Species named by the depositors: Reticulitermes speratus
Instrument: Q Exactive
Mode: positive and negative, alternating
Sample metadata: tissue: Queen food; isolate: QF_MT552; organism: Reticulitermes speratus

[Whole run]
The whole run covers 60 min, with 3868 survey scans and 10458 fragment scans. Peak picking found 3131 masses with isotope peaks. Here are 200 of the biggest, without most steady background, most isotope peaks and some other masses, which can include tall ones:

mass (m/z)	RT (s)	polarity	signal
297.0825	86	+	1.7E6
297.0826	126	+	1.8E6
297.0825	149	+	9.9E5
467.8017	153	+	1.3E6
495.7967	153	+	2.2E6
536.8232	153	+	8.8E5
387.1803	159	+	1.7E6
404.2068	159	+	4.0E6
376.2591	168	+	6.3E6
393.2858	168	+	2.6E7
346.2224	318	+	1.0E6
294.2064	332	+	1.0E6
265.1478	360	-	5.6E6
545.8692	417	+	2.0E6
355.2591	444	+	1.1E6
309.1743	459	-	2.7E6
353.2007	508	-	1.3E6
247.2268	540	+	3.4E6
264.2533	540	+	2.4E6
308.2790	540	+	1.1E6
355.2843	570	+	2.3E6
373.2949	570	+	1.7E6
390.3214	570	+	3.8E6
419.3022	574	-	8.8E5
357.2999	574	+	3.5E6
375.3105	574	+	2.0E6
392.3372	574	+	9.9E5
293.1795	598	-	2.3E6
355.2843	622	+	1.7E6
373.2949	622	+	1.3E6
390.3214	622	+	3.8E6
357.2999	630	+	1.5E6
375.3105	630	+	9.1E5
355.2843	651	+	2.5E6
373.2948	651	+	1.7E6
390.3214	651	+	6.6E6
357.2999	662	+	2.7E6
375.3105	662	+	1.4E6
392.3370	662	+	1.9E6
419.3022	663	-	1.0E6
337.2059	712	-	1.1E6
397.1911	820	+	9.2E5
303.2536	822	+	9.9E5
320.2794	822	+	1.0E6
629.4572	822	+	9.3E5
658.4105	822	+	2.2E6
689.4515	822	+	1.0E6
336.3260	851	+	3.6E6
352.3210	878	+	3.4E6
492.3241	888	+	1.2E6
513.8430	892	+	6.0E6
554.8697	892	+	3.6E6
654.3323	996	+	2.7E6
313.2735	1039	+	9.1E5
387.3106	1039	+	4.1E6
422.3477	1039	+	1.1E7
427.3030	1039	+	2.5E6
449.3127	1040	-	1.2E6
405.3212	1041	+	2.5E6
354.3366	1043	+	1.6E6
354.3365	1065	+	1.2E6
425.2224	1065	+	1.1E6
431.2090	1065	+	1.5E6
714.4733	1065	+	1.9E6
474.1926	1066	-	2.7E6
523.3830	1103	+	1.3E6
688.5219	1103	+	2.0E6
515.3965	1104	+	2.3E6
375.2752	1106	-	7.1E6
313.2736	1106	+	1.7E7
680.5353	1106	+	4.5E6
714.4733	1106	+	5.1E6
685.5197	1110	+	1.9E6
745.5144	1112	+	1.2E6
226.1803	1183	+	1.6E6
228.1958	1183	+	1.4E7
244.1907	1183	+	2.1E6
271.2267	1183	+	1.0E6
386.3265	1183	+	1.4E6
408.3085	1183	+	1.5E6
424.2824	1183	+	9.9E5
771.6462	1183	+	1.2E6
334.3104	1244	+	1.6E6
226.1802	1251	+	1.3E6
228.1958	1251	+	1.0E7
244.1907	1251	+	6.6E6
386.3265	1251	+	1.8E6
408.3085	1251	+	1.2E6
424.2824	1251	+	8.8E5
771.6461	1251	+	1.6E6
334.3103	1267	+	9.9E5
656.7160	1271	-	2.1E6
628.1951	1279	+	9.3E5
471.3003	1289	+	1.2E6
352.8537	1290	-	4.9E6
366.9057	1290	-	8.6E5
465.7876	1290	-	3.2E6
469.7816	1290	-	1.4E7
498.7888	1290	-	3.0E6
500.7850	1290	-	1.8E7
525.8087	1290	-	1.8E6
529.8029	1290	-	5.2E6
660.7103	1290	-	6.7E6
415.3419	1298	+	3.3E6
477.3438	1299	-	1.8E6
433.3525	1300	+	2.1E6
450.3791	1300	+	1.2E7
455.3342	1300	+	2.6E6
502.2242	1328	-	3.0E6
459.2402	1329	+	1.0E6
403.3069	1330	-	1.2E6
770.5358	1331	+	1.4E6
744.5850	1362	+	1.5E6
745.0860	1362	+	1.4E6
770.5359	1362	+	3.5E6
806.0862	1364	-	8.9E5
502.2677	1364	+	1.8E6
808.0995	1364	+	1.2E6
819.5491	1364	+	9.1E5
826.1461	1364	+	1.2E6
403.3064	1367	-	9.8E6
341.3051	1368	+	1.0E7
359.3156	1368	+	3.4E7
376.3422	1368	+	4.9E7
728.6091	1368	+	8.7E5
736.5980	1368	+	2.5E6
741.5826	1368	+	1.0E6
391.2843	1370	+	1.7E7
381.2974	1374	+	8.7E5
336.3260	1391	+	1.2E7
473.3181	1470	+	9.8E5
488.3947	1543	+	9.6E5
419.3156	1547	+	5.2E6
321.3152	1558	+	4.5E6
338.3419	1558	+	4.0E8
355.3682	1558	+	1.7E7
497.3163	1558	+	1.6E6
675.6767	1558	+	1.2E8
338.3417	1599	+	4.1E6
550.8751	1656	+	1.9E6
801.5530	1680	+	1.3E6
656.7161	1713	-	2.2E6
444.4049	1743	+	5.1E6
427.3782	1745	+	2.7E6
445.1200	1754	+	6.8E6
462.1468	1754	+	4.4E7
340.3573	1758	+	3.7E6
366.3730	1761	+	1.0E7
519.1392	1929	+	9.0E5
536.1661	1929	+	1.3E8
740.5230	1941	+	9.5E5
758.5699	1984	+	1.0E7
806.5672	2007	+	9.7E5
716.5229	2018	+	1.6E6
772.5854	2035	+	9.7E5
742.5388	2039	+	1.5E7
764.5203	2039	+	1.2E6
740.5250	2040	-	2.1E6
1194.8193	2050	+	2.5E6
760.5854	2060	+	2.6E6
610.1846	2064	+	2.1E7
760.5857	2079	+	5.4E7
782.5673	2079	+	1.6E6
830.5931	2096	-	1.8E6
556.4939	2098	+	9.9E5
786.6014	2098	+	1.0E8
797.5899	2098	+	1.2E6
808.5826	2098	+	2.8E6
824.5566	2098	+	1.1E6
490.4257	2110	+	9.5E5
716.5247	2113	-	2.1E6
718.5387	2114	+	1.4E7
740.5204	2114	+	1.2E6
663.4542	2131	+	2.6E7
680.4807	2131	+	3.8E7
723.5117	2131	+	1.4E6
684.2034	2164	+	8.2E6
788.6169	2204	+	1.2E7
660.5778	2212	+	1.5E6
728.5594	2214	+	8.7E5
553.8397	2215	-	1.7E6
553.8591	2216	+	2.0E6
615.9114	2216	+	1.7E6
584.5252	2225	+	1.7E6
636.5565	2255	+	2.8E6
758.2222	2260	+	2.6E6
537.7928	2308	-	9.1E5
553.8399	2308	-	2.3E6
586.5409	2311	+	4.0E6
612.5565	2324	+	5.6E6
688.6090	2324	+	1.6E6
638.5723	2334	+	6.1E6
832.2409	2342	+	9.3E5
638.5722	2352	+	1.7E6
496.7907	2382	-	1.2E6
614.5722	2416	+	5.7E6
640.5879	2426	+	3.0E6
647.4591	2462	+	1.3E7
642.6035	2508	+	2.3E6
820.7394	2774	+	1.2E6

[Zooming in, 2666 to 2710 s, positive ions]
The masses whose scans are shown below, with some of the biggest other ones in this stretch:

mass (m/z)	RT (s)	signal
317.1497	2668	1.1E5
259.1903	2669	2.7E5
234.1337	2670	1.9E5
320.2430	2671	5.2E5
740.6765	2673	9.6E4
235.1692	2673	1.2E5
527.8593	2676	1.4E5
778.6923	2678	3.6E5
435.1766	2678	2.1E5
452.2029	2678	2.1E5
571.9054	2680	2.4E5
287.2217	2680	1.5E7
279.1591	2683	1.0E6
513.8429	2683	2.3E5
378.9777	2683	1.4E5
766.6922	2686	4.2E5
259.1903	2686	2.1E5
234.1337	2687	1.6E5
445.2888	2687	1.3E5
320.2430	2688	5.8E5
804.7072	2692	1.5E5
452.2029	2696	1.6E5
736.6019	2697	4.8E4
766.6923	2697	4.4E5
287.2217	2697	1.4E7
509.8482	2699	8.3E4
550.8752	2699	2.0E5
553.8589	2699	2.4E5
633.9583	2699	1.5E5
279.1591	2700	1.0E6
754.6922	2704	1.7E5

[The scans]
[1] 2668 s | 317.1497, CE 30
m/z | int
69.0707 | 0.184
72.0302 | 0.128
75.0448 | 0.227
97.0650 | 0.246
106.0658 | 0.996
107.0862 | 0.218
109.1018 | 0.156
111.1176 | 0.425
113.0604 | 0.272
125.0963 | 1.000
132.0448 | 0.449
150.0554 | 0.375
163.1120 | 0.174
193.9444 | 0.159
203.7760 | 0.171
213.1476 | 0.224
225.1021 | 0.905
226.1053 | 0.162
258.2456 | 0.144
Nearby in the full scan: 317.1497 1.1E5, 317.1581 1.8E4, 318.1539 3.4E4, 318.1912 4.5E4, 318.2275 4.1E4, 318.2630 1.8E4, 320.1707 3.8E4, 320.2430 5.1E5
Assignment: Not annotated.

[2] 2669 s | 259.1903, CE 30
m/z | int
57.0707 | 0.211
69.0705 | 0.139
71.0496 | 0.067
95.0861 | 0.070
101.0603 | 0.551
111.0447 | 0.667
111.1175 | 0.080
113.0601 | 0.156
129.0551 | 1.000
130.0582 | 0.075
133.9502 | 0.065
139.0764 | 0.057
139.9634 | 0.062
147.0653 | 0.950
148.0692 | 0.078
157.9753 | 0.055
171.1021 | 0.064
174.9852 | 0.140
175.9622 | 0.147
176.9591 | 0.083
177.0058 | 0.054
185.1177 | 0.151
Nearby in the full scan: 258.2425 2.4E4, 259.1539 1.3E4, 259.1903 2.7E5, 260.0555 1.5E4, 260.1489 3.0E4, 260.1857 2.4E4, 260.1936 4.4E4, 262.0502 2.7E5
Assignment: C14H27O4+; most likely C14H26O4 as [M+H]+. No structure assigned. Class: Fatty Acyls.
Possible structures for C14H26O4 [M+H]+ (probability):
  Diisobutyl adipate, CC(C)COC(=O)CCCCC(=O)OCC(C)C, p=49%
  dibutyladipate, CCCCOC(=O)CCCCC(=O)OCCCC, p=13%
  none of these, p=38%
Peak formulas, by exact mass:
  m/z 57.0707 C4H9+
  m/z 69.0705 C5H9+
  m/z 71.0496 C4H7O+
  m/z 95.0861 C7H11+
  m/z 101.0603 C5H9O2+
  m/z 111.0447 C6H7O2+
  m/z 111.1175 C8H15+
  m/z 113.0601 C6H9O2+
  m/z 129.0551 C6H9O3+
  m/z 139.0764 C8H11O2+
  m/z 147.0653 C6H11O4+
  m/z 171.1021 C9H15O3+
  m/z 185.1177 C10H17O3+

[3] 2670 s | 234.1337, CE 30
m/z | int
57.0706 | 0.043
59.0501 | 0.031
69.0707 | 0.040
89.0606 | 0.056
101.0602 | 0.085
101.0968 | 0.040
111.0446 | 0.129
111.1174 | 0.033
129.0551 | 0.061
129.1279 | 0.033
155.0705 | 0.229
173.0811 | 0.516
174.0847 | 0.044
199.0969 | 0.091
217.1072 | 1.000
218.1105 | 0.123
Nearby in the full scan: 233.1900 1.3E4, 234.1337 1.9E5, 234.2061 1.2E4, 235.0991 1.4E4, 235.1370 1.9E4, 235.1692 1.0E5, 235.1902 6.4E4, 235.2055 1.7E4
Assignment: The ion is C10H20NO5+.
Peak formulas, by exact mass:
  m/z 57.0706 C4H9+
  m/z 69.0707 C5H9+
  m/z 89.0606 C4H9O2+
  m/z 101.0602 C5H9O2+
  m/z 101.0968 C6H13O+
  m/z 111.0446 C6H7O2+
  m/z 129.0551 C6H9O3+
  m/z 155.0705 C8H11O3+
  m/z 173.0811 C8H13O4+
  m/z 199.0969 C10H15O4+
  m/z 217.1072 C10H17O5+

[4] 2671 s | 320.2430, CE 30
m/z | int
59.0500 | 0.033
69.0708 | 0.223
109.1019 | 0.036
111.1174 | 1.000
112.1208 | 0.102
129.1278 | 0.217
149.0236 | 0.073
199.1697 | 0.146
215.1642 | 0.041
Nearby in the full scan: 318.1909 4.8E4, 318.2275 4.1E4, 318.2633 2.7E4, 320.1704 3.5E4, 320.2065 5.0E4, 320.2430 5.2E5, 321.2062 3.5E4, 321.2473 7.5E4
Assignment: C16H34NO5+; most likely C16H30O5 as [M+NH4]+. No structure assigned.
Peak formulas, by exact mass:
  m/z 69.0708 C5H9+
  m/z 111.1174 C8H15+
  m/z 129.1278 C8H17O+
  m/z 199.1697 C12H23O2+
  m/z 215.1642 C12H23O3+

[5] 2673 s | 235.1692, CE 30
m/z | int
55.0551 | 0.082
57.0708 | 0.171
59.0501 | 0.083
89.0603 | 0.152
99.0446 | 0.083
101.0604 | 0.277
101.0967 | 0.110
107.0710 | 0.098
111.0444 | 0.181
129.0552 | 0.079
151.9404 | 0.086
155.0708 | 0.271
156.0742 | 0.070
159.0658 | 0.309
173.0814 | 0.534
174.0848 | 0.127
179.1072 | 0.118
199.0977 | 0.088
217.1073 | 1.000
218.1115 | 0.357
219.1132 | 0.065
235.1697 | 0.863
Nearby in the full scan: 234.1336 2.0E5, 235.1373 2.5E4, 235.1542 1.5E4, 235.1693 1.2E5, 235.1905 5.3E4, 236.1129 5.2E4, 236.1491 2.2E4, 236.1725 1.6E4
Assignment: Best ion formula, uncertain: C15H23O2+. The call may need more than this one scan. Some main peaks are unassigned, so the spectrum may be mixed.

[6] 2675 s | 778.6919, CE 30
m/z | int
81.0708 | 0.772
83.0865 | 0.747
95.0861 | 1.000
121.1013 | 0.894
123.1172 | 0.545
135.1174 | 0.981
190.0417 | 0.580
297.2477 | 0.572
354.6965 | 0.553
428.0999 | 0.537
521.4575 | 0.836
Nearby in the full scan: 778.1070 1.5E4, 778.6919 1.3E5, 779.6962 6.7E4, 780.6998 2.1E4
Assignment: Best ion formula, uncertain: C48H92NO6+.
Peak formulas, by exact mass:
  m/z 81.0708 C6H9+
  m/z 83.0865 C6H11+
  m/z 95.0861 C7H11+
  m/z 121.1013 C9H13+
  m/z 123.1172 C9H15+
  m/z 135.1174 C10H15+
  m/z 521.4575 C33H61O4+

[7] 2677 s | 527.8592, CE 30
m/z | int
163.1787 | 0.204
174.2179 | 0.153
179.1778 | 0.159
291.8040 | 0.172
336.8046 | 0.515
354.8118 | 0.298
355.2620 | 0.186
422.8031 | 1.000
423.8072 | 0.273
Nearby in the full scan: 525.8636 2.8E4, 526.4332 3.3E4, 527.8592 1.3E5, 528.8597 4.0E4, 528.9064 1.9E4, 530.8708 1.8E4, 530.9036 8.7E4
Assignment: Likely inorganic or metal-containing ion.

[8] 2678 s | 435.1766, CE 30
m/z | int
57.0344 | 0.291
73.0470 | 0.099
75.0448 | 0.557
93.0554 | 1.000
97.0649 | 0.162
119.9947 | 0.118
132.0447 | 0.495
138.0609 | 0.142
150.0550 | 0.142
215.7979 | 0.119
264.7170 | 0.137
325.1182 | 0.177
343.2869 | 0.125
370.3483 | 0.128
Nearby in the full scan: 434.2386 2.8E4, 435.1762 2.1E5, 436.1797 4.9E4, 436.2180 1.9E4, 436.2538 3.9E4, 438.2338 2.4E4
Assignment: The ion is C21H27N2O8+. This ion alone may not settle the call.
Peak formulas, by exact mass:
  m/z 57.0344 C3H5O+
  m/z 75.0448 C3H7O2+
  m/z 93.0554 C3H9O3+
  m/z 97.0649 C6H9O+
  m/z 132.0447 C8H6NO+
  m/z 150.0550 C8H8NO2+

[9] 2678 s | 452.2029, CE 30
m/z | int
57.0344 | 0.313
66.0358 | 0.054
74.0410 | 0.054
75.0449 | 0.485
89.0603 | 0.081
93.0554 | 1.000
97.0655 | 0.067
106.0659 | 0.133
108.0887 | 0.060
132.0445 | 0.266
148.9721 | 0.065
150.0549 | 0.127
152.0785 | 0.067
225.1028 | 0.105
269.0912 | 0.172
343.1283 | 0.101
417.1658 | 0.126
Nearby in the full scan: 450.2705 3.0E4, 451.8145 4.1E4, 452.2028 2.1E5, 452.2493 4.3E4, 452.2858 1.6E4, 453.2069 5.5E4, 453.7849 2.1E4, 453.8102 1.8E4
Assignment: C21H30N3O8+; most likely C21H26N2O8 as [M+NH4]+. No structure assigned. Class: Benzene and substituted derivatives.
Possible structures for C21H26N2O8 [M+NH4]+ (probability):
  O=C(Nc1ccc(Cc2ccc(NC(=O)OCC(O)CO)cc2)cc1)OCC(O)CO (in silico), p=21%
  O=C(Nc1ccc(Cc2ccc(NC(=O)OC(CO)CO)cc2)cc1)OC(CO)CO, p=6%
  none of these, p=73%
Peak formulas, by exact mass:
  m/z 57.0344 C3H5O+
  m/z 75.0449 C3H7O2+
  m/z 89.0603 C4H9O2+
  m/z 93.0554 C3H9O3+
  m/z 97.0655 C6H9O+
  m/z 106.0659 C7H8N+
  m/z 132.0445 C8H6NO+
  m/z 150.0549 C8H8NO2+
  m/z 225.1028 C14H13N2O+
  m/z 417.1658 C21H25N2O7+

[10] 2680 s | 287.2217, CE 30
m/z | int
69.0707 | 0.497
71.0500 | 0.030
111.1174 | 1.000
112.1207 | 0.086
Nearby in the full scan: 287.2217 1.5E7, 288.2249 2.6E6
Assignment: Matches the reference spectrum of 2,2,4-Trimethyl-1,3-pentadienol diisobutyrate. Formula C16H30O4, ion [M+H]+, structure CC(C)C(=O)OCC(C)(C)C(OC(=O)C(C)C)C(C)C. Belongs to Carboxylic acids and derivatives.
Peak formulas, by exact mass:
  m/z 69.0707 C5H9+
  m/z 71.0500 C4H7O+ from *C(=O)C(C)C
  m/z 111.1174 C8H15+

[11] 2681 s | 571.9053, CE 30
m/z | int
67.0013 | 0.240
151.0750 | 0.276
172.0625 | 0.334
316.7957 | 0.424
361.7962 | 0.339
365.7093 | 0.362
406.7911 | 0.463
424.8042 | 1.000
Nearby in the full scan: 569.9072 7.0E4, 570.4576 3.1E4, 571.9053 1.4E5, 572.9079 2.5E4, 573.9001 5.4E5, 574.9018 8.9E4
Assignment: Likely inorganic or metal-containing ion.

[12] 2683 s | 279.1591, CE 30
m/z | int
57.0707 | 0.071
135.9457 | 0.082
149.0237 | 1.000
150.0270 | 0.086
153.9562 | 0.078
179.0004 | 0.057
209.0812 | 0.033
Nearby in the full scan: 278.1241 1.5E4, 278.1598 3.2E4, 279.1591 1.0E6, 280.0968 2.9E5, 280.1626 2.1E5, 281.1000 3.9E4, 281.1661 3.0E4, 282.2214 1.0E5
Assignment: C16H23O4+; most likely C16H22O4 as [M+H]+. No structure assigned. Class: Benzene and substituted derivatives.
Peak formulas, by exact mass:
  m/z 57.0707 C4H9+
  m/z 149.0237 C8H5O3+

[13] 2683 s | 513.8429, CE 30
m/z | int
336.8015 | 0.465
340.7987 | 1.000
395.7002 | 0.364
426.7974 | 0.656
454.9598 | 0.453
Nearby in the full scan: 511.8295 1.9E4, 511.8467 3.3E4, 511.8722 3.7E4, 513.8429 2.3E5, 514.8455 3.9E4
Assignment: Likely inorganic or metal-containing ion.

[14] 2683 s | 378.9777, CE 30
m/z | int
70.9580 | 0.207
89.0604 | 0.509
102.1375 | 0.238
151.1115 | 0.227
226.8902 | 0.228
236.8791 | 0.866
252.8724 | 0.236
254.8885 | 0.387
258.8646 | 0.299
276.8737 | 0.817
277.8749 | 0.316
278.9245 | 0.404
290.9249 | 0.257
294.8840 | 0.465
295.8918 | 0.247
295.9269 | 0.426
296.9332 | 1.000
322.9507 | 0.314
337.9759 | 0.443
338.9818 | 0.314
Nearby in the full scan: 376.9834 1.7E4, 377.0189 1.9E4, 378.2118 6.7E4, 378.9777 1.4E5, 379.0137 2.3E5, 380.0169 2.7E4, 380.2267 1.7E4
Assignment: Likely inorganic or metal-containing ion. The spectrum may be mixed.

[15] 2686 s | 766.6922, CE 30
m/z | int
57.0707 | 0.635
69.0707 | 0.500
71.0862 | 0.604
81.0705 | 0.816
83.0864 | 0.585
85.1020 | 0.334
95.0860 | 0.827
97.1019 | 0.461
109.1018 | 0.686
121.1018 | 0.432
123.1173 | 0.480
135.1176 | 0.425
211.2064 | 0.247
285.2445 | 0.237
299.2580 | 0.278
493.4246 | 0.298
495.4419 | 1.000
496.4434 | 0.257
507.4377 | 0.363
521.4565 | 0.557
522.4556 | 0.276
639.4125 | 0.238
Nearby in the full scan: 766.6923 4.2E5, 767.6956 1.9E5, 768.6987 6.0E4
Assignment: [M+NH4]+ of TG 44:1, C47H88O6 (rule-based lipid annotation).
Peak formulas, by exact mass:
  m/z 57.0707 C4H9+
  m/z 69.0707 C5H9+
  m/z 71.0862 C5H11+
  m/z 81.0705 C6H9+
  m/z 83.0864 C6H11+
  m/z 85.1020 C6H13+
  m/z 95.0860 C7H11+
  m/z 97.1019 C7H13+
  m/z 109.1018 C8H13+
  m/z 121.1018 C9H13+
  m/z 123.1173 C9H15+
  m/z 135.1176 C10H15+
  m/z 211.2064 C14H27O+
  m/z 299.2580 C18H35O3+
  m/z 495.4419 C31H59O4+
  m/z 521.4565 C33H61O4+

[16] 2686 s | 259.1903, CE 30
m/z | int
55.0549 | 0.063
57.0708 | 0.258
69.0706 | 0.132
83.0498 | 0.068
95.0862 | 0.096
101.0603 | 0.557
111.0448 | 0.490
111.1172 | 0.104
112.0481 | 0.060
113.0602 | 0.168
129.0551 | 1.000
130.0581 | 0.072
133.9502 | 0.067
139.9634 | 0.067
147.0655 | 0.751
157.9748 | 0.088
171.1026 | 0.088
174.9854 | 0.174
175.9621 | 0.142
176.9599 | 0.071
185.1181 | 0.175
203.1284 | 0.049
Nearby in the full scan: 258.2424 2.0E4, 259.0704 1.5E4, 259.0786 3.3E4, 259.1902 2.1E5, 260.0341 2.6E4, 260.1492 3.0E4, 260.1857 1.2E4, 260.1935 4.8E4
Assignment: C14H27O4+; most likely C14H26O4 as [M+H]+. No structure assigned. Class: Fatty Acyls.
Possible structures for C14H26O4 [M+H]+ (probability):
  Diisobutyl adipate, CC(C)COC(=O)CCCCC(=O)OCC(C)C, p=49%
  dibutyladipate, CCCCOC(=O)CCCCC(=O)OCCCC, p=13%
  none of these, p=38%
Peak formulas, by exact mass:
  m/z 55.0549 C4H7+
  m/z 57.0708 C4H9+
  m/z 69.0706 C5H9+
  m/z 83.0498 C5H7O+
  m/z 95.0862 C7H11+
  m/z 101.0603 C5H9O2+
  m/z 111.0448 C6H7O2+
  m/z 111.1172 C8H15+
  m/z 113.0602 C6H9O2+
  m/z 129.0551 C6H9O3+
  m/z 147.0655 C6H11O4+
  m/z 171.1026 C9H15O3+
  m/z 185.1181 C10H17O3+
  m/z 203.1284 C10H19O4+

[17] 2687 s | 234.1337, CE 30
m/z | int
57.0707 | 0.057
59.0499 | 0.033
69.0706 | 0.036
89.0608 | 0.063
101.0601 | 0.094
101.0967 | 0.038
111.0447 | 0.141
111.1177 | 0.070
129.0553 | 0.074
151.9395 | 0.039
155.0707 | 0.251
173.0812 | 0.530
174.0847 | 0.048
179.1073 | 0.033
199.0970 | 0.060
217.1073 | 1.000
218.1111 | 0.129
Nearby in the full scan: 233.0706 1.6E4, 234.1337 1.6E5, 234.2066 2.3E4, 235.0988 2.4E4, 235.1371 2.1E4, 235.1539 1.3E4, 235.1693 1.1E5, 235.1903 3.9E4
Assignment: The ion is C10H20NO5+.
Peak formulas, by exact mass:
  m/z 57.0707 C4H9+
  m/z 89.0608 C4H9O2+
  m/z 101.0601 C5H9O2+
  m/z 111.0447 C6H7O2+
  m/z 111.1177 C8H15+
  m/z 129.0553 C6H9O3+
  m/z 155.0707 C8H11O3+
  m/z 173.0812 C8H13O4+
  m/z 199.0970 C10H15O4+
  m/z 217.1073 C10H17O5+

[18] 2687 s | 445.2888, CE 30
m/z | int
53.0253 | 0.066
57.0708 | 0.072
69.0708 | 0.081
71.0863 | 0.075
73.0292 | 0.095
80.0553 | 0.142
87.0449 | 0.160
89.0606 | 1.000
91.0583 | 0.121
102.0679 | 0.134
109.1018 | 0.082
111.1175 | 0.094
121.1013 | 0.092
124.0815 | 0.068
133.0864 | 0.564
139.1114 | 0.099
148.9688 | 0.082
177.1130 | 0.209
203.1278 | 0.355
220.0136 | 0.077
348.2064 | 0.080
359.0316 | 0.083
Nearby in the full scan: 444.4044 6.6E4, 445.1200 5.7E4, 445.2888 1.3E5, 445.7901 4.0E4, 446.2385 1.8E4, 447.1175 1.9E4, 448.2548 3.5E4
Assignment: No annotation.

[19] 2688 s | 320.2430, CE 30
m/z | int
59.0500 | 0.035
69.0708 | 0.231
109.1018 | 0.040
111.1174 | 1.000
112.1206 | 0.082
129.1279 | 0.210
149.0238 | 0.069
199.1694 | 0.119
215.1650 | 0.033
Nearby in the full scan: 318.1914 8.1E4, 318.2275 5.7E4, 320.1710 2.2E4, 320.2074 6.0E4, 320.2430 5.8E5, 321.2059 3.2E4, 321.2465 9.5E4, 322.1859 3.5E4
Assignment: The ion is C16H34NO5+.
Peak formulas, by exact mass:
  m/z 69.0708 C5H9+
  m/z 109.1018 C8H13+
  m/z 111.1174 C8H15+
  m/z 129.1279 C8H17O+
  m/z 199.1694 C12H23O2+

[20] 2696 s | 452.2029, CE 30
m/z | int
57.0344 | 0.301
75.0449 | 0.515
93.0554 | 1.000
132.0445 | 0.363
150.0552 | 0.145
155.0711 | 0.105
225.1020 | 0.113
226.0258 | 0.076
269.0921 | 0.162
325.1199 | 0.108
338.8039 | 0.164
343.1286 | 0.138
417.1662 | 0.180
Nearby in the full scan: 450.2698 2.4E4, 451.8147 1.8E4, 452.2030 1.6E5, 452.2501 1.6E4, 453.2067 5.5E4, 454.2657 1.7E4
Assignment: C21H30N3O8+; most likely C21H26N2O8 as [M+NH4]+. No structure assigned. Class: Benzene and substituted derivatives.
Possible structures for C21H26N2O8 [M+NH4]+ (probability):
  O=C(Nc1ccc(Cc2ccc(NC(=O)OCC(O)CO)cc2)cc1)OCC(O)CO (in silico), p=21%
  O=C(Nc1ccc(Cc2ccc(NC(=O)OC(CO)CO)cc2)cc1)OC(CO)CO, p=6%
  none of these, p=73%
Peak formulas, by exact mass:
  m/z 57.0344 C3H5O+
  m/z 75.0449 C3H7O2+
  m/z 93.0554 C3H9O3+
  m/z 132.0445 C8H6NO+
  m/z 150.0552 C8H8NO2+
  m/z 155.0711 C8H11O3+
  m/z 225.1020 C14H13N2O+
  m/z 325.1199 C18H17N2O4+
  m/z 417.1662 C21H25N2O7+

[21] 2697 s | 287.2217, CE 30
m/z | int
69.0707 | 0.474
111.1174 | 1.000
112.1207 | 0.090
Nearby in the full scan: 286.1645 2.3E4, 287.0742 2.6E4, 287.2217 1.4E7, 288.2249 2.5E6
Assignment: 2,2,4-Trimethyl-1,3-pentadienol diisobutyrate, C16H30O4, [M+H]+, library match (level 2). SMILES CC(C)C(=O)OCC(C)(C)C(OC(=O)C(C)C)C(C)C. Class: Organic acids and derivatives / Carboxylic acids and derivatives.
Peak formulas, by exact mass:
  m/z 69.0707 C5H9+
  m/z 111.1174 C8H15+

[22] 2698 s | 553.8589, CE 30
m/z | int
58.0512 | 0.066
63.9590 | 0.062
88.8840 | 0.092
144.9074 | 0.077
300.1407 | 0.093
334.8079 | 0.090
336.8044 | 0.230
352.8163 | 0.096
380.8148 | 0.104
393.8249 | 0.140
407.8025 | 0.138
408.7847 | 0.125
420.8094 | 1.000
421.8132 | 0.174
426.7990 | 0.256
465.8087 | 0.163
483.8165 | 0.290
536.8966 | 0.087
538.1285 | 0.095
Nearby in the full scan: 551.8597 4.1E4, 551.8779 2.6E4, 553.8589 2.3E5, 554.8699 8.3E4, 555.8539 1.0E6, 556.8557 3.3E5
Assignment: Likely inorganic or metal-containing ion.

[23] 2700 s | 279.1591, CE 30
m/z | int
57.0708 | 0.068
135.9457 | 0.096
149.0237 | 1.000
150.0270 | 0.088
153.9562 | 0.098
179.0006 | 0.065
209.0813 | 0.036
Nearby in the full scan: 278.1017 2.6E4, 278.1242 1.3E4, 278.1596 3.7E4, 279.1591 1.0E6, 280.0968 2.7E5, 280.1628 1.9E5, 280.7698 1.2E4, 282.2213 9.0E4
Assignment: C16H23O4+; most likely C16H22O4 as [M+H]+. No structure assigned. Class: Benzene and substituted derivatives.
Peak formulas, by exact mass:
  m/z 57.0708 C4H9+
  m/z 149.0237 C8H5O3+

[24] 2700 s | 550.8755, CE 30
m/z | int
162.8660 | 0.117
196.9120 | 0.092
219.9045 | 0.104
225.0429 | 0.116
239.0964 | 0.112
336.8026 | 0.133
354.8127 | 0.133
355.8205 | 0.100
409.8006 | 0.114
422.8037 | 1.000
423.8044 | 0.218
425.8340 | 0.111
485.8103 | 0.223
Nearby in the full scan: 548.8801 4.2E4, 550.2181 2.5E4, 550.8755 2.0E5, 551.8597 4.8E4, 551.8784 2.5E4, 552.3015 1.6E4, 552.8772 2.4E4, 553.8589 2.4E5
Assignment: Likely inorganic or metal-containing ion.

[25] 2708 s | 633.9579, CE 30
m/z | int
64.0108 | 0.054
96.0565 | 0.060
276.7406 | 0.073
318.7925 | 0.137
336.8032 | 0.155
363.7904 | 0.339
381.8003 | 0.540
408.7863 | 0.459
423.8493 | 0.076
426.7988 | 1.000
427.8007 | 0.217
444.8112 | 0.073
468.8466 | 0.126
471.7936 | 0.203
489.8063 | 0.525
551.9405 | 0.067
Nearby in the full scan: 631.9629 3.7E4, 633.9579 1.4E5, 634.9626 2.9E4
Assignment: Likely inorganic or metal-containing ion.

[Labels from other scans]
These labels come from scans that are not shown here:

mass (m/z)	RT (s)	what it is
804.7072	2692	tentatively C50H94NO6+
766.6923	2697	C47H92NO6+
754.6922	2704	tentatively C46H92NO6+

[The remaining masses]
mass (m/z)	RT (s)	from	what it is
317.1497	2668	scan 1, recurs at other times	unassigned (perhaps background, or a peak's tail)
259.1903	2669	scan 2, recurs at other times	probably C14H26O4 [M+H]+ (perhaps background, or a peak's tail)
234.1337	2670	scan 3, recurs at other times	C10H20NO5+ (perhaps background, or a peak's tail)
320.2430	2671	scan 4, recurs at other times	probably C16H30O5 [M+NH4]+ (perhaps background, or a peak's tail)
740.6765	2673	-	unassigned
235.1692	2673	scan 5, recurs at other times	tentatively C15H23O2+ (the spectrum may be mixed) (perhaps background, or a peak's tail)
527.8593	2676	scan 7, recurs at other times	probably an inorganic or metal-containing ion (perhaps background, or a peak's tail)
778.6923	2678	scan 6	tentatively C48H92NO6+
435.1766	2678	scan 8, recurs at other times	probably C21H27N2O8+ (perhaps background, or a peak's tail)
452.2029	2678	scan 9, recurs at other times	probably C21H26N2O8 [M+NH4]+ (perhaps background, or a peak's tail)
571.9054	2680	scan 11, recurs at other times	probably an inorganic or metal-containing ion (perhaps background, or a peak's tail)
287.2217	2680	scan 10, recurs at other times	putatively 2,2,4-Trimethyl-1,3-pentadienol diisobutyrate, C16H30O4 [M+H]+, usually a lab contaminant (perhaps background, or a peak's tail)
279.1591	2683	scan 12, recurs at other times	probably C16H22O4 [M+H]+ (perhaps background, or a peak's tail)
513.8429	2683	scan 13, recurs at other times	probably an inorganic or metal-containing ion (perhaps background, or a peak's tail)
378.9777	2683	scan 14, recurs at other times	probably an inorganic or metal-containing ion (perhaps background, or a peak's tail)
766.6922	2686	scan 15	TG 44:1, C47H88O6 [M+NH4]+
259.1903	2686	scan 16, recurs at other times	probably C14H26O4 [M+H]+ (perhaps background, or a peak's tail)
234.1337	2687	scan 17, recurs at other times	C10H20NO5+ (perhaps background, or a peak's tail)
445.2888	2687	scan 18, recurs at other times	unassigned (perhaps background, or a peak's tail)
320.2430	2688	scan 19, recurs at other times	C16H34NO5+ (perhaps background, or a peak's tail)
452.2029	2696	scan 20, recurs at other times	probably C21H26N2O8 [M+NH4]+ (perhaps background, or a peak's tail)
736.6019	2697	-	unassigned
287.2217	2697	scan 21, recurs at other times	putatively 2,2,4-Trimethyl-1,3-pentadienol diisobutyrate, C16H30O4 [M+H]+, usually a lab contaminant (perhaps background, or a peak's tail)
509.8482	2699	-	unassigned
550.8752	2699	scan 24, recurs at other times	probably an inorganic or metal-containing ion (perhaps background, or a peak's tail)
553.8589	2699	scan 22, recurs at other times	probably an inorganic or metal-containing ion (perhaps background, or a peak's tail)
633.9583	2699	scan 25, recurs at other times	probably an inorganic or metal-containing ion (perhaps background, or a peak's tail)
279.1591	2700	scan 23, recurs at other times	probably C16H22O4 [M+H]+ (perhaps background, or a peak's tail)